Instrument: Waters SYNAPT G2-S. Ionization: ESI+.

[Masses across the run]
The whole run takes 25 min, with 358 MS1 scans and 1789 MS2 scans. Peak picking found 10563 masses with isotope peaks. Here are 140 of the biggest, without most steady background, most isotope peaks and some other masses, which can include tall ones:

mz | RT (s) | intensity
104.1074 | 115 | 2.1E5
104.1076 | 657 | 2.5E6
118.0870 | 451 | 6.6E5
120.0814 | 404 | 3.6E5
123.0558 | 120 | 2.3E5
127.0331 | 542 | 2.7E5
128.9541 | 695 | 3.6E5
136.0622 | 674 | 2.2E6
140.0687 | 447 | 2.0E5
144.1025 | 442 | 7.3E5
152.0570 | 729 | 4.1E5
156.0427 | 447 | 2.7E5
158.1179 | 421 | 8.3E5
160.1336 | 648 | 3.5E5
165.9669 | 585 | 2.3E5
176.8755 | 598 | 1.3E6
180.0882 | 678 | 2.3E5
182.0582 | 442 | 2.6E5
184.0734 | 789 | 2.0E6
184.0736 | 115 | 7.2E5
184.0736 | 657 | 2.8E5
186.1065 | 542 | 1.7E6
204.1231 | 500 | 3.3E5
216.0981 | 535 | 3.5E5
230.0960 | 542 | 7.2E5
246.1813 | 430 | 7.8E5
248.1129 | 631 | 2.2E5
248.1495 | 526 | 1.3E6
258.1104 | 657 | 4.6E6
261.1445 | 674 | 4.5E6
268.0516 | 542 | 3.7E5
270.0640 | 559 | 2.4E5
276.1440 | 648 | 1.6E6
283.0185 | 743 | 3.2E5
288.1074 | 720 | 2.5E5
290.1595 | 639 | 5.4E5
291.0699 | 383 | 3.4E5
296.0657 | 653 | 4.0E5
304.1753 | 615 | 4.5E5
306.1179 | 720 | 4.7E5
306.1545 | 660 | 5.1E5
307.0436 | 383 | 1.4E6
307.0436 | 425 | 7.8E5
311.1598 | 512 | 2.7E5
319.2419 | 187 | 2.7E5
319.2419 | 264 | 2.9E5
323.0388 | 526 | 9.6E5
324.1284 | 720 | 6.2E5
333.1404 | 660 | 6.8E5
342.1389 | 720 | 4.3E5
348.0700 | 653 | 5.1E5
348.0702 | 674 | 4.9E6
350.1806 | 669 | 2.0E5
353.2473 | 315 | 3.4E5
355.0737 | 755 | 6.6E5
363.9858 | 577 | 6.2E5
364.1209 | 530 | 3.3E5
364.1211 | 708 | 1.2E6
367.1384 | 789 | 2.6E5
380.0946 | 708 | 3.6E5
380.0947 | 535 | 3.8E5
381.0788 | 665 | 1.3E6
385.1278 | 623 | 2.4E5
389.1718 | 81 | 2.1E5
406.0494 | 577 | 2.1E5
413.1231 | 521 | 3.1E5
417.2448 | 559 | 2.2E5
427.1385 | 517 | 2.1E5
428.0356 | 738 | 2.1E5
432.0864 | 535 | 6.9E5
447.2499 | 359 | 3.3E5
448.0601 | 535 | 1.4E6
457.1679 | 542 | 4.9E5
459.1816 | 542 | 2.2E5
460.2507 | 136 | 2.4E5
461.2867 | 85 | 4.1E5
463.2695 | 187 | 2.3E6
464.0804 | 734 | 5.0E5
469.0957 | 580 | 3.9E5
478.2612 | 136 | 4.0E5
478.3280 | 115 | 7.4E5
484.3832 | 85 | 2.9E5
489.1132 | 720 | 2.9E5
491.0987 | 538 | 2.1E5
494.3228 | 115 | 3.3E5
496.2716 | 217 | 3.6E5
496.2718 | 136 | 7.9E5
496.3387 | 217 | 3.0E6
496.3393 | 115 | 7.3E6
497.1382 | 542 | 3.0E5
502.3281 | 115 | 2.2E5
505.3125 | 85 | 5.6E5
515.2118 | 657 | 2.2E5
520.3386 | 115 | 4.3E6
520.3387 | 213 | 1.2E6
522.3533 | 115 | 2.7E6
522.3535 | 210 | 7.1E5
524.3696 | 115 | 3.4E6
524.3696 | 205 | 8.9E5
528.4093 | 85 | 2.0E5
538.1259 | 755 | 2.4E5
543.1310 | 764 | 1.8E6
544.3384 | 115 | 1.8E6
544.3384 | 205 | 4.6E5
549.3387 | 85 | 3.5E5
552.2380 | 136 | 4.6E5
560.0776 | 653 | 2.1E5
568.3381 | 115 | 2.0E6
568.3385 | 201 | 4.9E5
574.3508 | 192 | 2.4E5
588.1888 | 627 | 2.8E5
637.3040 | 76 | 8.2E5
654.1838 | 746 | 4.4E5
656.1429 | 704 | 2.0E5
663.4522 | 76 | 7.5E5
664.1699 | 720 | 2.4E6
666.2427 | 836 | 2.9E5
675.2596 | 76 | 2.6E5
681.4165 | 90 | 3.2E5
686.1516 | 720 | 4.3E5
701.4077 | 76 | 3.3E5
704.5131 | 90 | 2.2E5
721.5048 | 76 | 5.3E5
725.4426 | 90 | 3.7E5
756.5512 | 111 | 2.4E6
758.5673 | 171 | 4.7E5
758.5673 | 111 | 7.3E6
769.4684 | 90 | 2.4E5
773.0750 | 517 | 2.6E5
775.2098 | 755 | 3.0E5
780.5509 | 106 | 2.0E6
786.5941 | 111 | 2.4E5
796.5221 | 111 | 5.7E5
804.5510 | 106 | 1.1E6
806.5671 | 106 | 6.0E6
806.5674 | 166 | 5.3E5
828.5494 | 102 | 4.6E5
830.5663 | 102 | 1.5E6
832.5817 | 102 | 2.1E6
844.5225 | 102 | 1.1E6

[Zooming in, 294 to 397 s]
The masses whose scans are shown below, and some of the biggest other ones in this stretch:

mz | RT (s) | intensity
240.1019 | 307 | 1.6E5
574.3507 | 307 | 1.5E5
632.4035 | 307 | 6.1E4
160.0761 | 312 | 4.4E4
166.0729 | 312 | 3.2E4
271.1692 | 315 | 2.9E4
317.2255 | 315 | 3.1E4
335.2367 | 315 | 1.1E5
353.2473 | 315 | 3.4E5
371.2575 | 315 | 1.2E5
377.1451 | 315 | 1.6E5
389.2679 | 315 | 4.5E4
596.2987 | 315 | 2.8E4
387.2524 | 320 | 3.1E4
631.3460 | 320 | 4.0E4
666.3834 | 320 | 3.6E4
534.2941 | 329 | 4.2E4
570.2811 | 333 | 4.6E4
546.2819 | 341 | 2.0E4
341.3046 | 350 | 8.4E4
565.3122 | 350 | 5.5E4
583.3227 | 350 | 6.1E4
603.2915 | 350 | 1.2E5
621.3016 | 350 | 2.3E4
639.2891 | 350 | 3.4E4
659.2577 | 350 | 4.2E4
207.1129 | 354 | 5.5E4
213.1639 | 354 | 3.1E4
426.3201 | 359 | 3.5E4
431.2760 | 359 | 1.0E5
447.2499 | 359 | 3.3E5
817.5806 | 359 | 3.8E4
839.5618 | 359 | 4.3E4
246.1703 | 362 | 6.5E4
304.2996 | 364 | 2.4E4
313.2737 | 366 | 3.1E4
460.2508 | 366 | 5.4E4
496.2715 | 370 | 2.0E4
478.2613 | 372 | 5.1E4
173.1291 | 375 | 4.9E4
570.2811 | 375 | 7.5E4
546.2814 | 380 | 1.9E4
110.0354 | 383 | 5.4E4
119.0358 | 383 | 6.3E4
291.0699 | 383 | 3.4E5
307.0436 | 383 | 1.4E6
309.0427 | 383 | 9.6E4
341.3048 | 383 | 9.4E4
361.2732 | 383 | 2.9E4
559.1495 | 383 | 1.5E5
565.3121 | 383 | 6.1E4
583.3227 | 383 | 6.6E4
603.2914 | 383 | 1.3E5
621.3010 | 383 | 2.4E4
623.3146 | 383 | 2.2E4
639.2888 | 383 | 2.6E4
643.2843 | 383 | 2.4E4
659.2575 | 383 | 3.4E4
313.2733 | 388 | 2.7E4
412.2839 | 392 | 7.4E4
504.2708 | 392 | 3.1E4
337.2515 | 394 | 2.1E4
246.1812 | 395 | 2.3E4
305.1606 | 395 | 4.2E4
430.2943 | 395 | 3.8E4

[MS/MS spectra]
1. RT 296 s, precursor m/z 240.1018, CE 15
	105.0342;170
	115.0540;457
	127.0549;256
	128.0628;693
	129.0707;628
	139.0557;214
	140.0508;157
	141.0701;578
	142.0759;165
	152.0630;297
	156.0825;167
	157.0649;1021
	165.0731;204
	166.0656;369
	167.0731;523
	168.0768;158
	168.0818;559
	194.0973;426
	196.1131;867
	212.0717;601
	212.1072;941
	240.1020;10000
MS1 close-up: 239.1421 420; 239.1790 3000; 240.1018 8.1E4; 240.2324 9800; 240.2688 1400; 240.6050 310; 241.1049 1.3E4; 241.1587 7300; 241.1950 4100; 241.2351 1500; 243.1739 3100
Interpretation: Best ion formula, uncertain: C15H14NO2+.
Fragment ions:
  105.0342 C7H5O+
  115.0540 C9H7+
  127.0549 C10H7+
  128.0628 C10H8+•
  129.0707 C10H9+
  140.0508 C10H6N+
  141.0701 C11H9+
  152.0630 C12H8+•
  157.0649 C11H9O+
  166.0656 C12H8N+
  167.0731 C12H9N+•
  168.0818 C12H10N+
  194.0973 C14H12N+
  196.1131 C14H14N+
  212.0717 C13H10NO2+
  212.1072 C14H14NO+
  240.1020 C15H14NO2+ (precursor)

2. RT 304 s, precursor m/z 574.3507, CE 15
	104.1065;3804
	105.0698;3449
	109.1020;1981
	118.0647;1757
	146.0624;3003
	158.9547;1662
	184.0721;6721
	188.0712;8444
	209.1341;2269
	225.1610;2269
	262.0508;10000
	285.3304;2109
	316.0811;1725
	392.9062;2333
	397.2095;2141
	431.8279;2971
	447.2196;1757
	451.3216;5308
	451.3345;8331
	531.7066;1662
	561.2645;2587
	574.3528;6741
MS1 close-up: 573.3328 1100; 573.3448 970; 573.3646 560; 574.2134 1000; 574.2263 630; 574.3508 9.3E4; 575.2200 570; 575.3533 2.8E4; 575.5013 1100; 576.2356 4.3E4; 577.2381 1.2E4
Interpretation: Fragments with one fitting formula: 118.0647 C8H8N+, 109.1020 C8H13+, 105.0698 C8H9+. No confident formula. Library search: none.

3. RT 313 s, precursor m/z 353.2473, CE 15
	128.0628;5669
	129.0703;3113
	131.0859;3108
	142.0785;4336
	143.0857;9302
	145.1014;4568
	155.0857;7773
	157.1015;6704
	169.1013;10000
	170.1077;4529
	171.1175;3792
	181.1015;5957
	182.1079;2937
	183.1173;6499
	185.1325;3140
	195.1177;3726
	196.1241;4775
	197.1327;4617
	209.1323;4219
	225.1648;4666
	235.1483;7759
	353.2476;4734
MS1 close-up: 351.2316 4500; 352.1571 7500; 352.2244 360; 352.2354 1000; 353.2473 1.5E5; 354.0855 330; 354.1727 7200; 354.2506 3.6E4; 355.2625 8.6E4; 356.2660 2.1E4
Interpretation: Composition C24H33O2+; not identified further.
Fragment ions:
  128.0628 C10H8+•
  129.0703 C10H9+
  131.0859 C10H11+
  142.0785 C11H10+•
  143.0857 C11H11+
  145.1014 C11H13+
  155.0857 C12H11+
  157.1015 C12H13+
  169.1013 C13H13+
  171.1175 C13H15+
  181.1015 C14H13+
  183.1173 C14H15+
  185.1325 C14H17+
  195.1177 C15H15+
  197.1327 C15H17+
  209.1323 C16H17+
  225.1648 C17H21+
  235.1483 C18H19+
  353.2476 C24H33O2+ (precursor)

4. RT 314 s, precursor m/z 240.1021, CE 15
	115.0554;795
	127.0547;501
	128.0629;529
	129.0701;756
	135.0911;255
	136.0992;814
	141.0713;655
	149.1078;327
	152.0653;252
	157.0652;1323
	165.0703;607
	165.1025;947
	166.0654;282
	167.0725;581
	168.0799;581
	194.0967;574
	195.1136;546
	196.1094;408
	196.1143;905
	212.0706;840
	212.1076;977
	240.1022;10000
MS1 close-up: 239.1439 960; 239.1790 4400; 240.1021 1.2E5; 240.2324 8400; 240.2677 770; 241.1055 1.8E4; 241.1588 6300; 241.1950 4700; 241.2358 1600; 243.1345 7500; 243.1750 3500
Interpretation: Best ion formula, uncertain: C15H14NO2+. A better scan would help confirm this.
Fragment ions:
  115.0554 C9H7+
  127.0547 C10H7+
  128.0629 C10H8+•
  129.0701 C10H9+
  157.0652 C11H9O+
  165.0703 C13H9+
  166.0654 C12H8N+
  167.0725 C12H9N+•
  194.0967 C14H12N+
  212.0706 C13H10NO2+
  212.1076 C14H14NO+
  240.1022 C15H14NO2+ (precursor)

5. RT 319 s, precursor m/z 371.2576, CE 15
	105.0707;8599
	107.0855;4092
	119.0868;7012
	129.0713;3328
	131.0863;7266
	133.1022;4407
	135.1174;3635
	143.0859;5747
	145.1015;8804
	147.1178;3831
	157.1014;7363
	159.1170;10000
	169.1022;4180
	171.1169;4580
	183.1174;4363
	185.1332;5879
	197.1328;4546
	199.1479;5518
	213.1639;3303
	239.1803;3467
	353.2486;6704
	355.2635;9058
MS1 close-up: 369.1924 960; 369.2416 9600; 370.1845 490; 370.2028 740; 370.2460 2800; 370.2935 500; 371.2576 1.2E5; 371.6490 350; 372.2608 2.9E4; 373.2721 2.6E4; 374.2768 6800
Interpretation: Best ion formula, uncertain: C24H35O3+.
Fragment ions:
  105.0707 C8H9+
  107.0855 C8H11+
  119.0868 C9H11+
  131.0863 C10H11+
  133.1022 C10H13+
  135.1174 C10H15+
  143.0859 C11H11+
  145.1015 C11H13+
  147.1178 C11H15+
  157.1014 C12H13+
  159.1170 C12H15+
  169.1022 C13H13+
  171.1169 C13H15+
  183.1174 C14H15+
  185.1332 C14H17+
  197.1328 C15H17+
  199.1479 C15H19+
  213.1639 C16H21+
  239.1803 C18H23+
  353.2486 C24H33O2+

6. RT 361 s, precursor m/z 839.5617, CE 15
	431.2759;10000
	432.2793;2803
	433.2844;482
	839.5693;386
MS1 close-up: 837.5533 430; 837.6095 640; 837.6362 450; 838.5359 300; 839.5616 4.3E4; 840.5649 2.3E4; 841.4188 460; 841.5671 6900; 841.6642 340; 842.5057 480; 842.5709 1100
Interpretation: Composition C48H80NaO10+; not identified further.
Fragment ions:
  431.2759 C33H35+
  839.5693 C48H80NaO10+ (precursor)

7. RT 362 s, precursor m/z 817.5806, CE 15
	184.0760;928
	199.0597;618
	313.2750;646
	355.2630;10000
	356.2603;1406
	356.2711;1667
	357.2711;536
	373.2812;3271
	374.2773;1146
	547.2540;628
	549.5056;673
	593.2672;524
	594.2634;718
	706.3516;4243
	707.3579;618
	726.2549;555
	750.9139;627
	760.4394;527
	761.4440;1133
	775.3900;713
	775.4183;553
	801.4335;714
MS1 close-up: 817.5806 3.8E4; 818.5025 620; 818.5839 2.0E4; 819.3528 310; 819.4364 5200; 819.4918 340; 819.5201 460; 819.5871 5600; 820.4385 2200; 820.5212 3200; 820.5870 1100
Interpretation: Composition C48H81O10+; not identified further.
Fragment ions:
  199.0597 C9H11O5+
  313.2750 C19H37O3+
  355.2630 C24H35O2+
  356.2711 C24H36O2+•
  549.5056 C39H65O+

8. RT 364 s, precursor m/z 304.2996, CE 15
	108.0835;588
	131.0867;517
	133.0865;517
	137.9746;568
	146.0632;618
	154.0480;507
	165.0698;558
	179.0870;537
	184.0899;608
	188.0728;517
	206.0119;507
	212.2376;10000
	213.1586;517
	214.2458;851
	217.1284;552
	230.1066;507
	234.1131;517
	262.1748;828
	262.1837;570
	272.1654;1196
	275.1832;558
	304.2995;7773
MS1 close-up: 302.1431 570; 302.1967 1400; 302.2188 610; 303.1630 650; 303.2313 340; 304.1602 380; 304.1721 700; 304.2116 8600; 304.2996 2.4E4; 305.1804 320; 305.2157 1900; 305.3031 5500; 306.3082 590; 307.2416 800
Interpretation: Tentatively Benzododecinium, CCCCCCCCCCCC[N+](C)(C)Cc1ccccc1 or a related isomer (C21H38N, [M]+).
Fragment ions:
  131.0867 C10H11+
  212.2376 C14H30N+
  304.2995 C21H38N+ (precursor)

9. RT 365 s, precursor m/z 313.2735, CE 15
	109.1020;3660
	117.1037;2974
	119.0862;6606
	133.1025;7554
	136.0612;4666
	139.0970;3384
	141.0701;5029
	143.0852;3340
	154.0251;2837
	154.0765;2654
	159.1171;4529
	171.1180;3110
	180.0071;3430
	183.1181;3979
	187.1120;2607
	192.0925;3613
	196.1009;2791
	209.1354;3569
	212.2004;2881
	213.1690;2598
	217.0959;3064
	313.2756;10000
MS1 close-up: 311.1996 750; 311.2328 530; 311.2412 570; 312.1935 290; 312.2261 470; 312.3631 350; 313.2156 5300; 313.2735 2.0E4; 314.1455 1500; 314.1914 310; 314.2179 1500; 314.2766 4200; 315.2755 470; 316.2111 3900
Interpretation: Best ion formula, uncertain: C19H37O3+. May be an in-source fragment. Some main peaks are unassigned, so the spectrum may be mixed.

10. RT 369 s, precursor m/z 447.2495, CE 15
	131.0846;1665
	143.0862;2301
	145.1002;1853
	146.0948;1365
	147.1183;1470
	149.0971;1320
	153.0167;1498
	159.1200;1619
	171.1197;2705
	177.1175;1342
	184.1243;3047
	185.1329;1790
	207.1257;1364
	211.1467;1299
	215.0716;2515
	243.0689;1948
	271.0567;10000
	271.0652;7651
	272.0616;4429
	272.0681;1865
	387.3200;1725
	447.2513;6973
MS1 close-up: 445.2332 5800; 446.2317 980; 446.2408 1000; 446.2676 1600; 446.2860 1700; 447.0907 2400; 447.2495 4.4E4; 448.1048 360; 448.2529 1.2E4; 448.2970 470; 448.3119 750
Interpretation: Composition C24H40KO5+; not identified further. This ion alone may not settle the call. Some main peaks are unassigned, so the spectrum may be mixed.

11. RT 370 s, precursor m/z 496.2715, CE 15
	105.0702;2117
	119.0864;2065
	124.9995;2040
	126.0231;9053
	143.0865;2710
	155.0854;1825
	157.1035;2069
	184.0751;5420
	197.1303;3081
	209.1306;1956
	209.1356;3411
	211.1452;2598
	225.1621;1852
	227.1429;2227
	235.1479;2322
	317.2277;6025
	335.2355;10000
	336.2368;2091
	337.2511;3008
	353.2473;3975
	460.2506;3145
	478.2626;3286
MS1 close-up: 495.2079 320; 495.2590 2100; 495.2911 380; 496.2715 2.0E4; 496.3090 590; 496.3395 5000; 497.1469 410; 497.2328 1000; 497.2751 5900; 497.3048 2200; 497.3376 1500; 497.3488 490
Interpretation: Neutral losses: H2O to 478.2626. Fragments with one fitting formula: 155.0854 C12H11+, 143.0865 C11H11+, 119.0864 C9H11+, 105.0702 C8H9+. No confident formula. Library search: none.

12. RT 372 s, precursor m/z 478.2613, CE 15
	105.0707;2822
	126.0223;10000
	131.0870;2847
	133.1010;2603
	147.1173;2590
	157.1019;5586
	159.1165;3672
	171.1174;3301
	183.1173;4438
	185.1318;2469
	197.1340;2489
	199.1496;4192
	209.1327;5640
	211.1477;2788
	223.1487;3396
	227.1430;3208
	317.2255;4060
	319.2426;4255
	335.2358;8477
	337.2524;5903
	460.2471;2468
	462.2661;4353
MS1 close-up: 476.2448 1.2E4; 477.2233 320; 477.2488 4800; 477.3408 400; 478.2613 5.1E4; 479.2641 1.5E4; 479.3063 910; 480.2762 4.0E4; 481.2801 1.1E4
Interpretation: Composition C26H40NO5S+; not identified further.
Fragment ions:
  105.0707 C8H9+
  126.0223 C2H8NO3S+
  133.1010 C10H13+
  147.1173 C11H15+
  157.1019 C12H13+
  159.1165 C12H15+
  171.1174 C13H15+
  183.1173 C14H15+
  199.1496 C15H19+
  209.1327 C16H17+
  211.1477 C16H19+
  223.1487 C17H19+
  227.1430 C16H19O+
  319.2426 C24H31+
  337.2524 C24H33O+

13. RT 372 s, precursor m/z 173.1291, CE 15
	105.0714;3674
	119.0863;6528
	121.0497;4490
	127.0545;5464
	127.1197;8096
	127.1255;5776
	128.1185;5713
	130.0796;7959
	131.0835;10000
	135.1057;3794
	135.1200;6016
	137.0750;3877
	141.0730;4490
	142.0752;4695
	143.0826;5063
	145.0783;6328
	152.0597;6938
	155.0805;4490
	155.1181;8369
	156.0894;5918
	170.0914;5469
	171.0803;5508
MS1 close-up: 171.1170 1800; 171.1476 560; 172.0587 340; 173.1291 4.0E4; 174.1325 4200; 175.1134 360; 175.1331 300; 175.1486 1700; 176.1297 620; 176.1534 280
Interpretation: Neutral losses: H2O to 155.1181, C3H6 to 131.0835, CH2O2 to 127.1255. Fragments with one fitting formula: 155.1181 C8H15N2O+, 128.1185 C6H14N3+. No confident formula. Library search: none.

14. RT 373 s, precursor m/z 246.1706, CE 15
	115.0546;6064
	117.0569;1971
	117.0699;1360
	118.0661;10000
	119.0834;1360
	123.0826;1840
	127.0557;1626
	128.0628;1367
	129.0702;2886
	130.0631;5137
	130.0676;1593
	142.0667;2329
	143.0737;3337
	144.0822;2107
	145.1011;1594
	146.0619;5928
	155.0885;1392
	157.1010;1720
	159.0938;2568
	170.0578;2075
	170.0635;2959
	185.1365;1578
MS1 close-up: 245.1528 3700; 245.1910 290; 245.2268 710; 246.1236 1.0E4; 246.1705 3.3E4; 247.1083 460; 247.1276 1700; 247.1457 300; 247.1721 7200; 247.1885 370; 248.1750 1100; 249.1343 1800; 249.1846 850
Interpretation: Best ion formula, uncertain: C12H24NO4+. A better scan would help confirm this.
Fragment ions:
  115.0546 C9H7+
  117.0569 C8H7N+•
  117.0699 C9H9+
  118.0661 C8H8N+
  128.0628 C10H8+•
  129.0702 C10H9+
  145.1011 C11H13+
  157.1010 C12H13+

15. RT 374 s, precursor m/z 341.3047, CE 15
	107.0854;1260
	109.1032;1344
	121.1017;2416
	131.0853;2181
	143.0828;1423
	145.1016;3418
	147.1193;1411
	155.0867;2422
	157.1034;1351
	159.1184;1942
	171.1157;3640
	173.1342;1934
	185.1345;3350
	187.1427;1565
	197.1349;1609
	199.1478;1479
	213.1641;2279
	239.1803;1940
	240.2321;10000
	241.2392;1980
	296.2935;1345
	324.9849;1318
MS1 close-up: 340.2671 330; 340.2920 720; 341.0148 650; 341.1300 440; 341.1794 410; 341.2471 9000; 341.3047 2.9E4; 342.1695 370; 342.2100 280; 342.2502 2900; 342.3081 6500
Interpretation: Fragments with one fitting formula: 131.0853 C10H11+, 121.1017 C9H13+, 107.0854 C8H11+. No confident formula. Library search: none.

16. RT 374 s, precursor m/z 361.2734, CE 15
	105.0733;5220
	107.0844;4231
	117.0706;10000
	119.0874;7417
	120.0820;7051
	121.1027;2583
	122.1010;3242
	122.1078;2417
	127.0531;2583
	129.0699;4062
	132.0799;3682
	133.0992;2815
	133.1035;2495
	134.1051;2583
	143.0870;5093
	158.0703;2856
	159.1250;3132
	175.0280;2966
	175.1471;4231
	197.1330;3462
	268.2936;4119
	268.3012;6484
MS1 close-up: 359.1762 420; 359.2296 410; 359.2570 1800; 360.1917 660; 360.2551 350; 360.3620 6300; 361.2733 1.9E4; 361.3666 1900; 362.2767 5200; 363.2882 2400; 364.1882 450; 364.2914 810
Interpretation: Fragments with one fitting formula: 129.0699 C10H9+, 117.0706 C9H9+. No confident formula. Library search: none.

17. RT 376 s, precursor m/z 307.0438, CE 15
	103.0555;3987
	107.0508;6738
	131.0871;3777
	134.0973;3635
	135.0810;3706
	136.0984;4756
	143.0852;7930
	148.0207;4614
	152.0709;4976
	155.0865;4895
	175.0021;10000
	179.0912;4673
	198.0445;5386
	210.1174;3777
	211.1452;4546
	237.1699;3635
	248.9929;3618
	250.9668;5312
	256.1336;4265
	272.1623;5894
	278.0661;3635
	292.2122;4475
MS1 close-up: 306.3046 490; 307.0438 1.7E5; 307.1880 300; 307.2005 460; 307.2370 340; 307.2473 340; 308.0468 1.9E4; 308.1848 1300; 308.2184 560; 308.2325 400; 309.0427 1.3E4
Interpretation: Neutral losses: C5H8O4 to 175.0021. No confident formula. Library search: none.

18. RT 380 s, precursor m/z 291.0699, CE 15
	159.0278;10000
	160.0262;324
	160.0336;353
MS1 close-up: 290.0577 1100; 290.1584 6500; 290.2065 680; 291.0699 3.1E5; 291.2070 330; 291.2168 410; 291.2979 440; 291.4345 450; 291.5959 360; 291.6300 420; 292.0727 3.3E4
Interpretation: [M+Na]+ of C10H12N4O5: Inosine, O=c1nc[nH]c2c1ncn2C1OC(CO)C(O)C1O, or an isomer much like it.
Candidates for C10H12N4O5 [M+Na]+, with the chance of each:
  Inosine, O=c1nc[nH]c2c1ncn2C1OC(CO)C(O)C1O: 0.50
  not listed: 0.50
Fragment ions:
  159.0278 C5H4N4NaO+

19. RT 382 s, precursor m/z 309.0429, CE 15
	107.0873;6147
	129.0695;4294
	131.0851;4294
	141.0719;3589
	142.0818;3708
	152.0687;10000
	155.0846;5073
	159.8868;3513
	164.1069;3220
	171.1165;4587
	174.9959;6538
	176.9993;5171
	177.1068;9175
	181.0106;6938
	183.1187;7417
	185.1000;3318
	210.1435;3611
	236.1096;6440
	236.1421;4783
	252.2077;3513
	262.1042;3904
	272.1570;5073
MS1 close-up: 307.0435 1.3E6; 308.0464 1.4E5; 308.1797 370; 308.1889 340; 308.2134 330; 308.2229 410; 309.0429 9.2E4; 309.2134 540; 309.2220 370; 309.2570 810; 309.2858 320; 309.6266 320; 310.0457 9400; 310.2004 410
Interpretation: Fragments with one fitting formula: 129.0695 C10H9+. No confident formula. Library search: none.

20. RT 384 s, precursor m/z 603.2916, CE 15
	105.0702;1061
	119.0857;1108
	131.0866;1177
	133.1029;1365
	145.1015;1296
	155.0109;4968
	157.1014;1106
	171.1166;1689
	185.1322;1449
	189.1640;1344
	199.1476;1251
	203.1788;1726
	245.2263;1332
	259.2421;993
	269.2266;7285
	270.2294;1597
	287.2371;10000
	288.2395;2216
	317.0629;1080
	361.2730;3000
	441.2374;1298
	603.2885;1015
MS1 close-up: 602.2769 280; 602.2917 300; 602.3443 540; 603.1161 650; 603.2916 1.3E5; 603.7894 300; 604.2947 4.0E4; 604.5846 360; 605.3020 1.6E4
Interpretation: Best ion formula, uncertain: C29H48O11P+.
Fragment ions:
  105.0702 C8H9+
  119.0857 C9H11+
  131.0866 C10H11+
  145.1015 C11H13+
  155.0109 C3H8O5P+
  157.1014 C12H13+
  171.1166 C13H15+
  185.1322 C14H17+
  189.1640 C14H21+
  245.2263 C18H29+
  259.2421 C19H31+
  269.2266 C20H29+
  287.2371 C20H31O+
  317.0629 C9H18O10P+
  361.2730 C23H37O3+
  603.2885 C29H48O11P+ (precursor)

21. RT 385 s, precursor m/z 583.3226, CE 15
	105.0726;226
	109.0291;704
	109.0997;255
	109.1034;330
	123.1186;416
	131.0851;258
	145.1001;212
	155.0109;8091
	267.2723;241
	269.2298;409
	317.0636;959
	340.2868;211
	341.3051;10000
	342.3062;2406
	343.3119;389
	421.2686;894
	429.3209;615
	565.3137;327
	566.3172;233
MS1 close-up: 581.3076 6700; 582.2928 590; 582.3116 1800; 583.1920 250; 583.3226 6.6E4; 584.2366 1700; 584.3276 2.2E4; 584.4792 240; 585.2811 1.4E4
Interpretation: Tentatively the lipid LPI 18:0 (C27H53O12P, [M+H-H2O]+).
Fragment ions:
  109.0291 C6H5O2+
  155.0109 C3H8O5P+
  317.0636 C9H18O10P+
  341.3051 C21H41O3+
  429.3209 C24H45O6+

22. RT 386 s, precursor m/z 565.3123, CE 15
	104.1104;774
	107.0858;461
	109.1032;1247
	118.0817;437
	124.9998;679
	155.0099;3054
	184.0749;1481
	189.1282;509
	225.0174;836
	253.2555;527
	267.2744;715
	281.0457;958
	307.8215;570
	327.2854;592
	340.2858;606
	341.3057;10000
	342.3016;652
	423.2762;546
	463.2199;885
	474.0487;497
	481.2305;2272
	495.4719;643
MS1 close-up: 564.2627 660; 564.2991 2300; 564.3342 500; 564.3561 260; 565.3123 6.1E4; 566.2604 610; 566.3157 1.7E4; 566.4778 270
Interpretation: Elutes with scan 21, and together they fit one molecule, C27H53O12P, as [M+H-H2O]+ there and [M+H-2H2O]+ here. Likely the lipid LPI 18:0 (C27H53O12P, [M+H-2H2O]+). This ion alone may not settle the call.
Fragment ions:
  107.0858 C8H11+
  124.9998 C2H6O4P+
  155.0099 C3H8O5P+
  189.1282 C13H17O+
  225.0174 C6H10O7P+
  341.3057 C21H41O3+
  423.2762 C24H39O6+

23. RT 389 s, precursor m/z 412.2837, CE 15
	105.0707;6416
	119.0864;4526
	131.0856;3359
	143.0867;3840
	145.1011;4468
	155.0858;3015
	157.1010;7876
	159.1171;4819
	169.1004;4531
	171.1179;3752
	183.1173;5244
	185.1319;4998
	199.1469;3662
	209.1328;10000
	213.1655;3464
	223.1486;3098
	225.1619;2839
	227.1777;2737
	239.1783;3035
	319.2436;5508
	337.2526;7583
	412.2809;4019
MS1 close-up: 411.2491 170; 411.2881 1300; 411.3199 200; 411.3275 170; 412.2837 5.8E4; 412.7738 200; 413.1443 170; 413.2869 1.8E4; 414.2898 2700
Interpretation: Likely formula C26H41NO5 ([M+H-2H2O]+, ion C26H38NO3+).
Fragment ions:
  105.0707 C8H9+
  119.0864 C9H11+
  131.0856 C10H11+
  143.0867 C11H11+
  145.1011 C11H13+
  155.0858 C12H11+
  157.1010 C12H13+
  159.1171 C12H15+
  171.1179 C13H15+
  183.1173 C14H15+
  209.1328 C16H17+
  223.1486 C17H19+
  319.2436 C24H31+
  337.2526 C24H33O+
  412.2809 C26H38NO3+ (precursor)

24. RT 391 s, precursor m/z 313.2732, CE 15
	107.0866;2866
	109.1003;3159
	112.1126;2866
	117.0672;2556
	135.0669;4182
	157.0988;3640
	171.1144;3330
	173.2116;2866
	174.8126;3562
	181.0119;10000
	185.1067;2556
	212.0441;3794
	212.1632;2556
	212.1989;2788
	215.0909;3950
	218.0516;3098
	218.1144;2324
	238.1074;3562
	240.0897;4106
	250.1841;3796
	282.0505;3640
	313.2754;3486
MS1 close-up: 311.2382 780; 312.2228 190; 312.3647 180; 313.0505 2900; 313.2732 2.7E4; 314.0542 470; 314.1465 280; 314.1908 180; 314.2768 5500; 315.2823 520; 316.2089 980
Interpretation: Best ion formula, uncertain: C19H37O3+. Some main peaks are unassigned, so the spectrum may be mixed.

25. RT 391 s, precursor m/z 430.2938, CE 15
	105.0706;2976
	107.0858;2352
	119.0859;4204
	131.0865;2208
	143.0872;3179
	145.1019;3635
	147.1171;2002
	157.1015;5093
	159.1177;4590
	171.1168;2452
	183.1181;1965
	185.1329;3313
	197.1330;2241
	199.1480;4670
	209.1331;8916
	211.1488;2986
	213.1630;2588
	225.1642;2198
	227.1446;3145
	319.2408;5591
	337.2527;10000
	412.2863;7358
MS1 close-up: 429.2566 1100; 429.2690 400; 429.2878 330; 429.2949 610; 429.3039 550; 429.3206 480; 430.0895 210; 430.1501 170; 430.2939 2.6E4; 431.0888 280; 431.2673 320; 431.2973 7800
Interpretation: Comes out with scan 23, and together they fit one molecule, C26H41NO5, as [M+H-2H2O]+ there and [M+H-H2O]+ here. The ion is then C26H40NO4+.
Fragment ions:
  105.0706 C8H9+
  107.0858 C8H11+
  119.0859 C9H11+
  131.0865 C10H11+
  145.1019 C11H13+
  147.1171 C11H15+
  157.1015 C12H13+
  159.1177 C12H15+
  171.1168 C13H15+
  183.1181 C14H15+
  185.1329 C14H17+
  197.1330 C15H17+
  199.1480 C15H19+
  209.1331 C16H17+
  211.1488 C16H19+
  225.1642 C17H21+
  227.1446 C16H19O+
  337.2527 C24H33O+
  412.2863 C26H38NO3+

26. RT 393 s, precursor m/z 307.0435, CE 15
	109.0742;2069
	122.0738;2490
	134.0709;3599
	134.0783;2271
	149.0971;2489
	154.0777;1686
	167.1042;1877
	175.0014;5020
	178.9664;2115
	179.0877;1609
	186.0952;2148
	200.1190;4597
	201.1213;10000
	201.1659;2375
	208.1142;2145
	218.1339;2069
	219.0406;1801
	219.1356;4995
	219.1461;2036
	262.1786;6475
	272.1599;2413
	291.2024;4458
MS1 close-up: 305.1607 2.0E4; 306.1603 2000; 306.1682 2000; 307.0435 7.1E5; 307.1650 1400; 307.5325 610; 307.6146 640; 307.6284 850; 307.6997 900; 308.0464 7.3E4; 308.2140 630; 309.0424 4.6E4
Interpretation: This mass peaks at the same time as that of scan 18, and the two masses fit one molecule, C10H12N4O5, as [M+Na]+ there and [M+K]+ here. Going by this scan only: Neutral losses: C5H8O4 to 175.0014. No confident formula. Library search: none.

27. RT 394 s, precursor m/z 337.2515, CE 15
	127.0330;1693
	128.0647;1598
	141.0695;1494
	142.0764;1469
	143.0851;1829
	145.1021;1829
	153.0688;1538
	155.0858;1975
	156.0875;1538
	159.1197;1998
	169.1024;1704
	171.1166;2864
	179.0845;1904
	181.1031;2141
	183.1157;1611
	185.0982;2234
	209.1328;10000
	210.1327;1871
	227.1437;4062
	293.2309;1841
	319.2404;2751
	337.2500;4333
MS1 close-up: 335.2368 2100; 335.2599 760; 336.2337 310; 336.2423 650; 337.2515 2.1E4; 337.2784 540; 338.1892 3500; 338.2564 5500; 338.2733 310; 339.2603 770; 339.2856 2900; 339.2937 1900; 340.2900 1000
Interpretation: Best ion formula, uncertain: C24H33O+. May be an in-source fragment.

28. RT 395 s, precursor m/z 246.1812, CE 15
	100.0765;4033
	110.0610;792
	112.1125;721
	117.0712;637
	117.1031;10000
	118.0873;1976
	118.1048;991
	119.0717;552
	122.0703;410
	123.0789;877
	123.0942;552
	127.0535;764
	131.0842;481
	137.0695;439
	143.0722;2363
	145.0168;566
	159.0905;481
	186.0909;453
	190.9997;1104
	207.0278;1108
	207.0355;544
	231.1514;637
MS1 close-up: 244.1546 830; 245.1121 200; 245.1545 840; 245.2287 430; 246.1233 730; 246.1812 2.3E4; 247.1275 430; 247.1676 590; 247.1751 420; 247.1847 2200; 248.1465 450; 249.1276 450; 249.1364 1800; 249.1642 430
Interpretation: Fragments with one fitting formula: 118.0873 C5H12NO2+, 117.1031 C5H13N2O+, 112.1125 C7H14N+, 100.0765 C5H10NO+. Formula candidates: C11H24N3O3+, score 0.10. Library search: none.

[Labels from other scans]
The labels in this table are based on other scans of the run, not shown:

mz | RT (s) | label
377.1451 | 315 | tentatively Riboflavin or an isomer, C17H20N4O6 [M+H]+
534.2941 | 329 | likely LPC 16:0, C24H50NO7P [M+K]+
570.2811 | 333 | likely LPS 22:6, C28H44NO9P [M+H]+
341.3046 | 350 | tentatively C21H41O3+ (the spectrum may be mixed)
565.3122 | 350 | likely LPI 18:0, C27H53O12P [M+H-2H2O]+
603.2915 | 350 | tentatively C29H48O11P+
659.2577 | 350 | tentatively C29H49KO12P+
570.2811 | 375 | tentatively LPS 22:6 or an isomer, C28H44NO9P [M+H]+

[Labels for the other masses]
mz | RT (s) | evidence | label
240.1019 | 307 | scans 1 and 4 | tentatively C15H14NO2+
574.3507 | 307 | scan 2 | unknown
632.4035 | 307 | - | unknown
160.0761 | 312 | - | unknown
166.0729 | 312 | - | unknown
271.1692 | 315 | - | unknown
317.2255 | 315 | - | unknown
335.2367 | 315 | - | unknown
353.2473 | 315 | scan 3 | C24H33O2+
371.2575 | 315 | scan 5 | tentatively C24H35O3+
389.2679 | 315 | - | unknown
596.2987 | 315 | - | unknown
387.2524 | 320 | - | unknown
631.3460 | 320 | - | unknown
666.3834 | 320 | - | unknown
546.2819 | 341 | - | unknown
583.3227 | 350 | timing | probably [M+H-H2O]+ of the molecule that gives 565.3122 (likely LPI 18:0)
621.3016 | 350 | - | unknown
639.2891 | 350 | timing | probably [M+K]+ of the molecule that gives 565.3122 (likely LPI 18:0)
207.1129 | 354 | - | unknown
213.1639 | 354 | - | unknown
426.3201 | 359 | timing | probably [M+NH4]+ of the molecule that gives 447.2499 (C24H40O5)
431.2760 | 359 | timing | probably [M+Na]+ of the molecule that gives 447.2499 (C24H40O5)
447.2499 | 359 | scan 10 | probably C24H40KO5+ (the spectrum may be mixed), which with 431.2760, 426.3201 and 839.5618 fits [M+K]+ of C24H40O5
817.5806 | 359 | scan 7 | C48H81O10+
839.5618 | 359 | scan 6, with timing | probably [2M+Na]+ of the molecule that gives 447.2499 (C24H40O5)
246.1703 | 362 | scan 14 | tentatively C12H24NO4+
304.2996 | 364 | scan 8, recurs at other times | tentatively Benzododecinium or an isomer, C21H38N [M]+, usually a lab contaminant (perhaps background, or a peak's tail)
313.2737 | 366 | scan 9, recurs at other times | tentatively C19H37O3+ (the spectrum may be mixed) (perhaps background, or a peak's tail)
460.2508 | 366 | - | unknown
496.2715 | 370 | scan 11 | unknown
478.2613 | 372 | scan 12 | C26H40NO5S+
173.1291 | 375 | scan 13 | unknown
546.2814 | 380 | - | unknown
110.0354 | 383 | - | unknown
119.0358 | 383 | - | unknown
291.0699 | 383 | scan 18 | Inosine or an isomer, C10H12N4O5 [M+Na]+
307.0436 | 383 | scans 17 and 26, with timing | probably [M+K]+ of the molecule that gives 291.0699 (Inosine or an isomer)
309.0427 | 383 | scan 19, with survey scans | probably an isotope peak of 307.0436
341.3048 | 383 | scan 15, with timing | probably an in-source fragment of the molecule that gives 565.3121 (likely LPI 18:0)
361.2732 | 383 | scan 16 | unknown
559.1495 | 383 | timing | probably [2M+Na]+ of the molecule that gives 291.0699 (Inosine or an isomer)
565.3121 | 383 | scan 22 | likely LPI 18:0, C27H53O12P [M+H-2H2O]+
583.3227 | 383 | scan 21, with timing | probably [M+H-H2O]+ of the molecule that gives 565.3121 (likely LPI 18:0)
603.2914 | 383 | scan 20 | tentatively C29H48O11P+
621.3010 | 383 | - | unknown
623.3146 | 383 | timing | probably [M+Na]+ of the molecule that gives 565.3121 (likely LPI 18:0)
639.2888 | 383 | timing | probably [M+K]+ of the molecule that gives 565.3121 (likely LPI 18:0)
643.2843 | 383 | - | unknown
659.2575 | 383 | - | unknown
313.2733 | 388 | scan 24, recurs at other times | tentatively C19H37O3+ (the spectrum may be mixed) (perhaps background, or a peak's tail)
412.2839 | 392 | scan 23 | probably C26H41NO5 [M+H-2H2O]+
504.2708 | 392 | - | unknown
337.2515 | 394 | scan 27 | tentatively C24H33O+
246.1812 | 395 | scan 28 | unknown
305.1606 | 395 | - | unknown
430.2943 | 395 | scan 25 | C26H40NO4+

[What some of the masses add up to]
- At 350 s, 3 masses probably come from one molecule, likely LPI 18:0 (C27H53O12P): 565.3122 [M+H-2H2O]+, 639.2891 [M+K]+ and 583.3227 [M+H-H2O]+.
- At 359 s, 4 masses probably come from one molecule, C24H40O5: 447.2499 [M+K]+, 431.2760 [M+Na]+, 426.3201 [M+NH4]+ and 839.5618 [2M+Na]+.
- At 383 s, 3 masses probably come from one molecule, Inosine or an isomer (C10H12N4O5): 291.0699 [M+Na]+, 307.0436 [M+K]+ and 559.1495 [2M+Na]+.
- At 383 s, 5 masses probably come from one molecule, likely LPI 18:0 (C27H53O12P): 565.3121 [M+H-2H2O]+, 623.3146 [M+Na]+, 639.2888 [M+K]+, 583.3227 [M+H-H2O]+ and 341.3048 fragment.